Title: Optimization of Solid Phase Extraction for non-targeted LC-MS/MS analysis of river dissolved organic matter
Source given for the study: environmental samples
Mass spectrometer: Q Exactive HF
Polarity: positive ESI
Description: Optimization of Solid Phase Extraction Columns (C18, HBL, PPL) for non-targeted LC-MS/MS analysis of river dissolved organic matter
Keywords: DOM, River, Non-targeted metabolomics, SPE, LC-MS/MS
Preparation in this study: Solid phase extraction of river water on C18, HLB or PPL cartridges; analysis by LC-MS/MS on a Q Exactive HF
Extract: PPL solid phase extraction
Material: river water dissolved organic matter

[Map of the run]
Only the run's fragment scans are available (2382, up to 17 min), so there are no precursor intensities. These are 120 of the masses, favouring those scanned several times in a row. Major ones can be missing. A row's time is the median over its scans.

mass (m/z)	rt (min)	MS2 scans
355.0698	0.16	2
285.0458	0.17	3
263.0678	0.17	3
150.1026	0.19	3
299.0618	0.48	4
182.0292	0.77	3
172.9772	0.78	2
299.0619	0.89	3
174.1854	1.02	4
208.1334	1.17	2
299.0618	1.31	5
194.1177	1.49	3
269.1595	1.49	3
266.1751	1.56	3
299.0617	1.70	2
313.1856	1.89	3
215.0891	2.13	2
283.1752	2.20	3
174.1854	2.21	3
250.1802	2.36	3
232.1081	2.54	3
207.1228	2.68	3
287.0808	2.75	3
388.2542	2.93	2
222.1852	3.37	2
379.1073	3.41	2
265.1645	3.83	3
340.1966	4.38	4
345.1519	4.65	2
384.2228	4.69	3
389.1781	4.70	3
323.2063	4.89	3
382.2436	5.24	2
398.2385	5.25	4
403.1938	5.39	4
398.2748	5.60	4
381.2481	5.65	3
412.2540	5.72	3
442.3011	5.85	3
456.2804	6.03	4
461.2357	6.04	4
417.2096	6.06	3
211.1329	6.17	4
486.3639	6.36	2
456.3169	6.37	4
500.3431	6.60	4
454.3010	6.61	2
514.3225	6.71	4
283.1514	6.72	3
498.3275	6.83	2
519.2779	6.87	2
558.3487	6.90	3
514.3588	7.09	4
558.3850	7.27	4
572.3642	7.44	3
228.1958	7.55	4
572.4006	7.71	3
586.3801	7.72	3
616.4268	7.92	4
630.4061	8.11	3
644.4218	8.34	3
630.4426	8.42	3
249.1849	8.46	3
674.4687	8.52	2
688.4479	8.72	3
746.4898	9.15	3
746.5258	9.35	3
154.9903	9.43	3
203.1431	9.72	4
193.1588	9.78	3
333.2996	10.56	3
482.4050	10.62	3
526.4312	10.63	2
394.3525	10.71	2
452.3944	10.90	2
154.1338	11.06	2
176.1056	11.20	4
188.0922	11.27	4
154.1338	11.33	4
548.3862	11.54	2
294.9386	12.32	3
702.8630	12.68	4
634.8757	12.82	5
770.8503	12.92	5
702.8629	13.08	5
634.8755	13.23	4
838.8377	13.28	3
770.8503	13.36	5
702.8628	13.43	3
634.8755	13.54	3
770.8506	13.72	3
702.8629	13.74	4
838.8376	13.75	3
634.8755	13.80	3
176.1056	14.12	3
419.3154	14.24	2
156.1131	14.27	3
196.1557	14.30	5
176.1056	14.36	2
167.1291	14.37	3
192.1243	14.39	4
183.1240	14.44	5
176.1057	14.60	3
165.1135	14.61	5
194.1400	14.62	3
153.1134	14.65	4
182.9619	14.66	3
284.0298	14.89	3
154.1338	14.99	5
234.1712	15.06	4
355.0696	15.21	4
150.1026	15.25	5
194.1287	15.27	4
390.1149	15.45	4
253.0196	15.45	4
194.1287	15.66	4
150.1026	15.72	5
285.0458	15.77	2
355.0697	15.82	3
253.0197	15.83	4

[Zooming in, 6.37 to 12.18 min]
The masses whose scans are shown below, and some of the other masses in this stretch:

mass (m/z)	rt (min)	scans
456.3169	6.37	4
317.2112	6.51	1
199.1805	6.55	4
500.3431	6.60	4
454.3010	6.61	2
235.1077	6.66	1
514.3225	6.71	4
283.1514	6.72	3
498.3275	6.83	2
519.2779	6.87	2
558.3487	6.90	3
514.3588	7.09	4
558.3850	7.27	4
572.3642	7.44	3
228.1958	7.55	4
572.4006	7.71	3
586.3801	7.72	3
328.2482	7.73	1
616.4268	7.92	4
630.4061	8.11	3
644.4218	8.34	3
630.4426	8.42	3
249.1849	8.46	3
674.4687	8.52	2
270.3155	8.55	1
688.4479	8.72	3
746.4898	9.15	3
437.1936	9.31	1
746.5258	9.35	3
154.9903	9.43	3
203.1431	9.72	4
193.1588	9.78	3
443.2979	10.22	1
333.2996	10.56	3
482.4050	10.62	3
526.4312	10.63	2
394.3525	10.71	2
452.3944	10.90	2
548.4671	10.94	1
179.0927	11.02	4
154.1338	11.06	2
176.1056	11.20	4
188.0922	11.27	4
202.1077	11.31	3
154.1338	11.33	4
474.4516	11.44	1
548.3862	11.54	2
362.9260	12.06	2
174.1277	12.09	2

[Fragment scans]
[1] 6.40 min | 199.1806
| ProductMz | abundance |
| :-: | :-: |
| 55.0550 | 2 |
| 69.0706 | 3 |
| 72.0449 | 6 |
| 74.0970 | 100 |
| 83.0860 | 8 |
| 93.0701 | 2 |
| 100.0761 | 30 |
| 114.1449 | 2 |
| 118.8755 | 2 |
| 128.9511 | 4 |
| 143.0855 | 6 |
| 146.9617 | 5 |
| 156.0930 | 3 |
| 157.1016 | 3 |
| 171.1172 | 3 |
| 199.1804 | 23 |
Likely formula C11H22N2O ([M+H]+, ion C11H23N2O+). Confidence 0.94. Likely class: Organic carbonic acids and derivatives.
Ranked candidates for C11H22N2O [M+H]+:
3-cyclohexyl-1,1-diethylurea, CCN(CC)C(=O)NC1CCCCC1, p=20%
none of these, p=80%
Peak formulas, by exact mass:
199.1804: precursor
100.0761: C5H10NO+ loss of C6H13N
83.0860: C6H11+ loss of C5H12N2O
74.0970: C4H12N+ loss of C7H11NO
72.0449: C3H6NO+ loss of C8H17N

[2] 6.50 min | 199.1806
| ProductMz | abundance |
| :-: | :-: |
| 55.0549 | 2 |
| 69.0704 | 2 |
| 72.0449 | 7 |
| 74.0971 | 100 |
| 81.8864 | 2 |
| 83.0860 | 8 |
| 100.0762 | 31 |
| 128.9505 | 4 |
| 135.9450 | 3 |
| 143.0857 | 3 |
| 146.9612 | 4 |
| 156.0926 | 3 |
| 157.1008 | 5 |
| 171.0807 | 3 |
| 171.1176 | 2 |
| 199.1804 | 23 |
Likely formula C11H22N2O ([M+H]+, ion C11H23N2O+). Confidence 0.95.
Ranked candidates for C11H22N2O [M+H]+:
3-cyclohexyl-1,1-diethylurea, CCN(CC)C(=O)NC1CCCCC1, p=20%
none of these, p=80%
Peak formulas, by exact mass:
199.1804: precursor
100.0762: C5H10NO+ loss of C6H13N
83.0860: C6H11+ loss of C5H12N2O
74.0971: C4H12N+ loss of C7H11NO
72.0449: C3H6NO+ loss of C8H17N

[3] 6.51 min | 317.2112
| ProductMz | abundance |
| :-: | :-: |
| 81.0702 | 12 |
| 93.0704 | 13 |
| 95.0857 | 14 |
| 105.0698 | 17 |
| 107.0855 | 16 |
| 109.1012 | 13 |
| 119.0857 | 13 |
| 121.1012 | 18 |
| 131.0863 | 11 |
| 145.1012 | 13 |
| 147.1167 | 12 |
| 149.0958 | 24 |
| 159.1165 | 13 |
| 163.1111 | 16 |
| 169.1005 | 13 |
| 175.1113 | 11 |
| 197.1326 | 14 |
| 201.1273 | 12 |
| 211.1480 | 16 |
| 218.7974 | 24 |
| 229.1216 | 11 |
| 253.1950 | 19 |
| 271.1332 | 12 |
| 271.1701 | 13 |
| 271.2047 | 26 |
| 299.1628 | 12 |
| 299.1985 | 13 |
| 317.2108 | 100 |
The ion is C20H29O3+. Confidence 1.00.
Ranked candidates:
CC(C)C1(O)C=C2C(=O)CC3C(C)(C(=O)O)CCCC3(C)C2CC1 as [M+H-H2O]+, p=7%
C=C1C(=O)C23CCC4C(C)(C(=O)O)CCCC4(C)C2CCC1C3 as [M+H]+, p=4%
none of these, p=89%
Peak formulas, by exact mass:
317.2108: precursor
271.1701: C18H23O2+ loss of C2H6O
253.1950: C19H25+ loss of CH2O2 + H2O
211.1480: C16H19+ loss of C4H10O3
201.1273: C14H17O+ loss of C6H12O2
197.1326: C15H17+ loss of C5H12O3
175.1113: C12H15O+ loss of C8H14O2
169.1005: C13H13+ loss of C7H16O3
163.1111: C11H15O+ loss of C9H14O2
159.1165: C12H15+ loss of C8H14O3
149.0958: C10H13O+ loss of C10H16O2
147.1167: C11H15+ loss of C9H14O3
145.1012: C11H13+ loss of C9H16O3
131.0863: C10H11+ loss of C10H18O3
121.1012: C9H13+ loss of C11H16O3
119.0857: C9H11+ loss of C11H18O3
109.1012: C8H13+
107.0855: C8H11+
105.0698: C8H9+
95.0857: C7H11+
93.0704: C7H9+
81.0702: C6H9+

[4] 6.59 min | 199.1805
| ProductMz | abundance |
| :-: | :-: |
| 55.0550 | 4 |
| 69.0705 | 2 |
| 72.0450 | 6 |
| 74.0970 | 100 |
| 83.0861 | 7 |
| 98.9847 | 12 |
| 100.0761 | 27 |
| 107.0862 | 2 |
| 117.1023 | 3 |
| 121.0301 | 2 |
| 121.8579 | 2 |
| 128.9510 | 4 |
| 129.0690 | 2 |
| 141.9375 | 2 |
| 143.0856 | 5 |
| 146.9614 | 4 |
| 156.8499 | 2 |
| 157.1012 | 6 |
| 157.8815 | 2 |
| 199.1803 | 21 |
Likely formula C11H22N2O ([M+H]+, ion C11H23N2O+). Confidence 0.93.
Ranked candidates for C11H22N2O [M+H]+:
3-cyclohexyl-1,1-diethylurea, CCN(CC)C(=O)NC1CCCCC1, p=20%
none of these, p=80%
Peak formulas, by exact mass:
199.1803: precursor
100.0761: C5H10NO+ loss of C6H13N
83.0861: C6H11+ loss of C5H12N2O
74.0970: C4H12N+ loss of C7H11NO
72.0450: C3H6NO+ loss of C8H17N

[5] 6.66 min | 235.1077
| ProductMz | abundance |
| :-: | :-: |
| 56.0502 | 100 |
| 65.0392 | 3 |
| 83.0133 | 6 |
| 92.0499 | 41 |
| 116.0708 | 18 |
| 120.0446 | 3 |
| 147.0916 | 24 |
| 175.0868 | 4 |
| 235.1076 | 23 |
The ion is C12H15N2O3+. Confidence 0.99.
Peak formulas, by exact mass:
235.1076: precursor
175.0868: C10H11N2O+ loss of C2H4O2
147.0916: C9H11N2+ loss of C3H4O3
116.0708: C5H10NO2+ loss of C7H5NO
92.0499: C6H6N+ loss of C6H9NO3
83.0133: C4H3O2+ loss of C8H12N2O
56.0502: C3H6N+ loss of C9H9NO3

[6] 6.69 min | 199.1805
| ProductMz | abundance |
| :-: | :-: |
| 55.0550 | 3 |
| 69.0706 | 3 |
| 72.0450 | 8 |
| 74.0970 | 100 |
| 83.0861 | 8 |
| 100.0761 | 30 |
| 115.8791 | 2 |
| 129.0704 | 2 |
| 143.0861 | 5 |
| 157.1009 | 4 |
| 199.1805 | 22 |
Likely formula C11H22N2O ([M+H]+, ion C11H23N2O+). Confidence 0.96.
Ranked candidates for C11H22N2O [M+H]+:
3-cyclohexyl-1,1-diethylurea, CCN(CC)C(=O)NC1CCCCC1, p=20%
none of these, p=80%
Peak formulas, by exact mass:
199.1805: precursor
100.0761: C5H10NO+ loss of C6H13N
83.0861: C6H11+ loss of C5H12N2O
74.0970: C4H12N+ loss of C7H11NO
72.0450: C3H6NO+ loss of C8H17N

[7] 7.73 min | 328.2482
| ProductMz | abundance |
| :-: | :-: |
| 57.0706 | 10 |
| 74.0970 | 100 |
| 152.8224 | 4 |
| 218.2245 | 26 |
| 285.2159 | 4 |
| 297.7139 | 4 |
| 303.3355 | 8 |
Ion formula probably C18H34NO4+. A better scan would help confirm this. Confidence 0.85.
Peak formulas, by exact mass:
74.0970: C4H12N+
57.0706: C4H9+

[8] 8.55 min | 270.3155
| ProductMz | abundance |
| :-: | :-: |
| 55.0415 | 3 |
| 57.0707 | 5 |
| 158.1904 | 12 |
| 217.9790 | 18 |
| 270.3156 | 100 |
The ion is C18H40N+.

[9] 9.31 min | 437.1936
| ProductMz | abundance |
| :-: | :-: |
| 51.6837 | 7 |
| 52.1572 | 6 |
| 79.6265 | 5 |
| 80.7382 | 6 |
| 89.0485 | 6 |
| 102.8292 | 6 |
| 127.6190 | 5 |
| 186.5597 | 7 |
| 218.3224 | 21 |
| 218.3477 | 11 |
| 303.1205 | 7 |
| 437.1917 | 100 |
The ion is C24H30NaO6+. This ion alone may not settle the call.

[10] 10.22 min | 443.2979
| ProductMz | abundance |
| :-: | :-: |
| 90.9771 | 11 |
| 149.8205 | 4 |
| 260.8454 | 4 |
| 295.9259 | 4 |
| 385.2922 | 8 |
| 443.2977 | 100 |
The ion is C22H44NaO7+. This ion alone may not settle the call.

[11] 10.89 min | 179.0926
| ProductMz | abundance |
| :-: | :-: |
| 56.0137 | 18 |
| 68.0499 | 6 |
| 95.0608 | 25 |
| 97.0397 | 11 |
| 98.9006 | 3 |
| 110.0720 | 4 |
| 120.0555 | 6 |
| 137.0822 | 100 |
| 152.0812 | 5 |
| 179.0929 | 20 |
Likely formula C8H10N4O ([M+H]+, ion C8H11N4O+). Confidence 0.89.
Peak formulas, by exact mass:
179.0929: precursor
152.0812: C7H10N3O+ loss of HCN
137.0822: C6H9N4+ loss of C2H2O
120.0555: C6H6N3+ loss of C2H5NO
110.0720: C5H8N3+ loss of C3H3NO
97.0397: C4H5N2O+ loss of C4H6N2
95.0608: C5H7N2+ loss of C3H4N2O
68.0499: C4H6N+ loss of C4H5N3O
56.0137: C2H2NO+ loss of C6H9N3

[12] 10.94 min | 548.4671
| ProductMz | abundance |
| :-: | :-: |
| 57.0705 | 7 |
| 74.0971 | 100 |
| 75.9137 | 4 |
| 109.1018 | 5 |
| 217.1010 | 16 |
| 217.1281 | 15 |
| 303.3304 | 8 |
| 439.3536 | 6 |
Ion formula probably C34H62NO4+. Confidence 0.66.
Peak formulas, by exact mass:
109.1018: C8H13+
57.0705: C4H9+

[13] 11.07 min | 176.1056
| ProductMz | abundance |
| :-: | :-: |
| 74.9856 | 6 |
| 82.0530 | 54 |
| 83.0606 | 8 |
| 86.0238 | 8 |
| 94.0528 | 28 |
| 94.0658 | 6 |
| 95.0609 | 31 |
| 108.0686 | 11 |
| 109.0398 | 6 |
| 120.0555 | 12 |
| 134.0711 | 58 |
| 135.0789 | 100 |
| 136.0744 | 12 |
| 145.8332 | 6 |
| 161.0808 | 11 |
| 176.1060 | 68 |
Low-mass fragments fit 161.0808 C7H13O4+, 134.0711 C7H8N3+, 120.0555 C6H6N3+. Formula: undetermined. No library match.

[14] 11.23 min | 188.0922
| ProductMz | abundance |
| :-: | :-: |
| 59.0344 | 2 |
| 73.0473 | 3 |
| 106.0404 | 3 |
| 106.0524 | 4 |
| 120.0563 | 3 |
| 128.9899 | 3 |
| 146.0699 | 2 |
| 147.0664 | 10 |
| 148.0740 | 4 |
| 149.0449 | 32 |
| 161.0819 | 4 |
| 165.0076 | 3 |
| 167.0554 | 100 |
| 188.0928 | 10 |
Likely siloxane background ion. Confidence 0.95.

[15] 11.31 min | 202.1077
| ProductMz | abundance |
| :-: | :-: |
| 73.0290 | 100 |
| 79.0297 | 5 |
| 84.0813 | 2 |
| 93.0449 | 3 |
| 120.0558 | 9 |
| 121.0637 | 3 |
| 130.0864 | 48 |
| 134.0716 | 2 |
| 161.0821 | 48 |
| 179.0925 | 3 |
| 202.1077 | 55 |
The ion is C9H16NO4+. A better scan would help confirm this. Confidence 0.97.
Peak formulas, by exact mass:
202.1077: precursor
130.0864: C6H12NO2+ loss of C3H4O2
73.0290: C3H5O2+ loss of C6H11NO2

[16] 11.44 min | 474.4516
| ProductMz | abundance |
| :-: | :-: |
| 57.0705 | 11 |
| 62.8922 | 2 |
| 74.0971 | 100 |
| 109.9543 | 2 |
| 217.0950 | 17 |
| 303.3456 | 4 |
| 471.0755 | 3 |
Ion formula probably C28H60NO4+. Confidence 0.81.
Peak formulas, by exact mass:
57.0705: C4H9+

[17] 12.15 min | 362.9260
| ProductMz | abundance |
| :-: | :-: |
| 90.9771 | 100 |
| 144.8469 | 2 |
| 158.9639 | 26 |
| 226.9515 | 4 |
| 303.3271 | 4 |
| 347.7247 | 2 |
Likely salt cluster ion. Confidence 0.94.

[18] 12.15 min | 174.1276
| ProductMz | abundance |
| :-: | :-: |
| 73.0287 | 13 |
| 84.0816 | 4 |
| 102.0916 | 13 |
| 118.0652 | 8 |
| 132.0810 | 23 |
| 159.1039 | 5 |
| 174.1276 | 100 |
Likely 2,2,4-Trimethyl-1,2-dihydroquinoline, CC1=CC(C)(C)Nc2ccccc21 (C12H15N, [M+H]+). Confidence 0.75. Likely class: Quinolines and derivatives.
Ranked candidates for C12H15N [M+H]+:
2,2,4-Trimethyl-1,2-dihydroquinoline, CC1=CC(C)(C)Nc2ccccc21, p=75%
none of these, p=25%
Peak formulas, by exact mass:
174.1276: precursor
159.1039: C11H13N+•
132.0810: C9H10N+ loss of C3H6
118.0652: C8H8N+ loss of C4H8
84.0816: C5H10N+ loss of C7H6

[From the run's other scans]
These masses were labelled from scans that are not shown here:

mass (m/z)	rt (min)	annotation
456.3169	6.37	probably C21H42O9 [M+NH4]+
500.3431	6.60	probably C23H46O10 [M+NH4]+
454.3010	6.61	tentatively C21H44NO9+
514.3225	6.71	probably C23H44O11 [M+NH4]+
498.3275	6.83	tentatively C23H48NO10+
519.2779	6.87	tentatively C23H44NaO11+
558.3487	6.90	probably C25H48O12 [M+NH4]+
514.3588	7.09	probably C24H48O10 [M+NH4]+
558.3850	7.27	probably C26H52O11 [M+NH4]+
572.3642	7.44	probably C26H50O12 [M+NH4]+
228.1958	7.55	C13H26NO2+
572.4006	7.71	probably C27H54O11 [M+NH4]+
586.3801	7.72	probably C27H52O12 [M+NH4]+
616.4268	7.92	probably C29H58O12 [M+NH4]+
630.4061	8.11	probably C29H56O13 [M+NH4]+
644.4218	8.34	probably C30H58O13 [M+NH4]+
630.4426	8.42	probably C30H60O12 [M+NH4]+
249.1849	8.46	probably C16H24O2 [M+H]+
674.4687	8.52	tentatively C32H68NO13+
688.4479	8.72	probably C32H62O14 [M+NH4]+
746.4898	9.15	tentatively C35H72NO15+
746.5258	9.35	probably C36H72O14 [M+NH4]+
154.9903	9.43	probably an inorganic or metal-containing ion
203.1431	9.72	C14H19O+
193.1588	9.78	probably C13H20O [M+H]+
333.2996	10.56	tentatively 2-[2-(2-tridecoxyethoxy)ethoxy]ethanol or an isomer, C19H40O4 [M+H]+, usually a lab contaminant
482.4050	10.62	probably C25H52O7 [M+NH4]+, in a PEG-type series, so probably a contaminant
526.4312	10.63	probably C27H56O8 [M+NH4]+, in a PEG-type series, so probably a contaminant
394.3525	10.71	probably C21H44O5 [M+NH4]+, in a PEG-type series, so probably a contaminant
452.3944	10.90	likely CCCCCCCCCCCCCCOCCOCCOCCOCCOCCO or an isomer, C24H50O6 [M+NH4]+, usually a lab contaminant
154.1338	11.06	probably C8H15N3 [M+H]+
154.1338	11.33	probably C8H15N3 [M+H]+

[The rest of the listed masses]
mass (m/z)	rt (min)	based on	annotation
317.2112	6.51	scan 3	C20H29O3+
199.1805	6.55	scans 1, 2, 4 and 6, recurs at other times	probably C11H22N2O [M+H]+ (perhaps background, or a peak's tail)
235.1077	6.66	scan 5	C12H15N2O3+
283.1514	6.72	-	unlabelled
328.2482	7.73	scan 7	tentatively C18H34NO4+
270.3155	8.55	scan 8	probably C18H40N+
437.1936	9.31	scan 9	probably C24H30NaO6+
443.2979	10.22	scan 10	probably C22H44NaO7+
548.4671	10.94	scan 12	tentatively C34H62NO4+
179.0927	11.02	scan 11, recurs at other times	probably C8H10N4O [M+H]+ (perhaps background, or a peak's tail)
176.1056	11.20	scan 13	unlabelled
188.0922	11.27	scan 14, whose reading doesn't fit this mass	unlabelled
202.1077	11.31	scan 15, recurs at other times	probably C9H16NO4+ (perhaps background, or a peak's tail)
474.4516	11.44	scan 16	tentatively C28H60NO4+
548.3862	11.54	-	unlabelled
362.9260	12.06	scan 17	probably a salt cluster ion
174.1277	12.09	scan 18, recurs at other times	likely 2,2,4-Trimethyl-1,2-dihydroquinoline, C12H15N [M+H]+, usually a lab contaminant (perhaps background, or a peak's tail)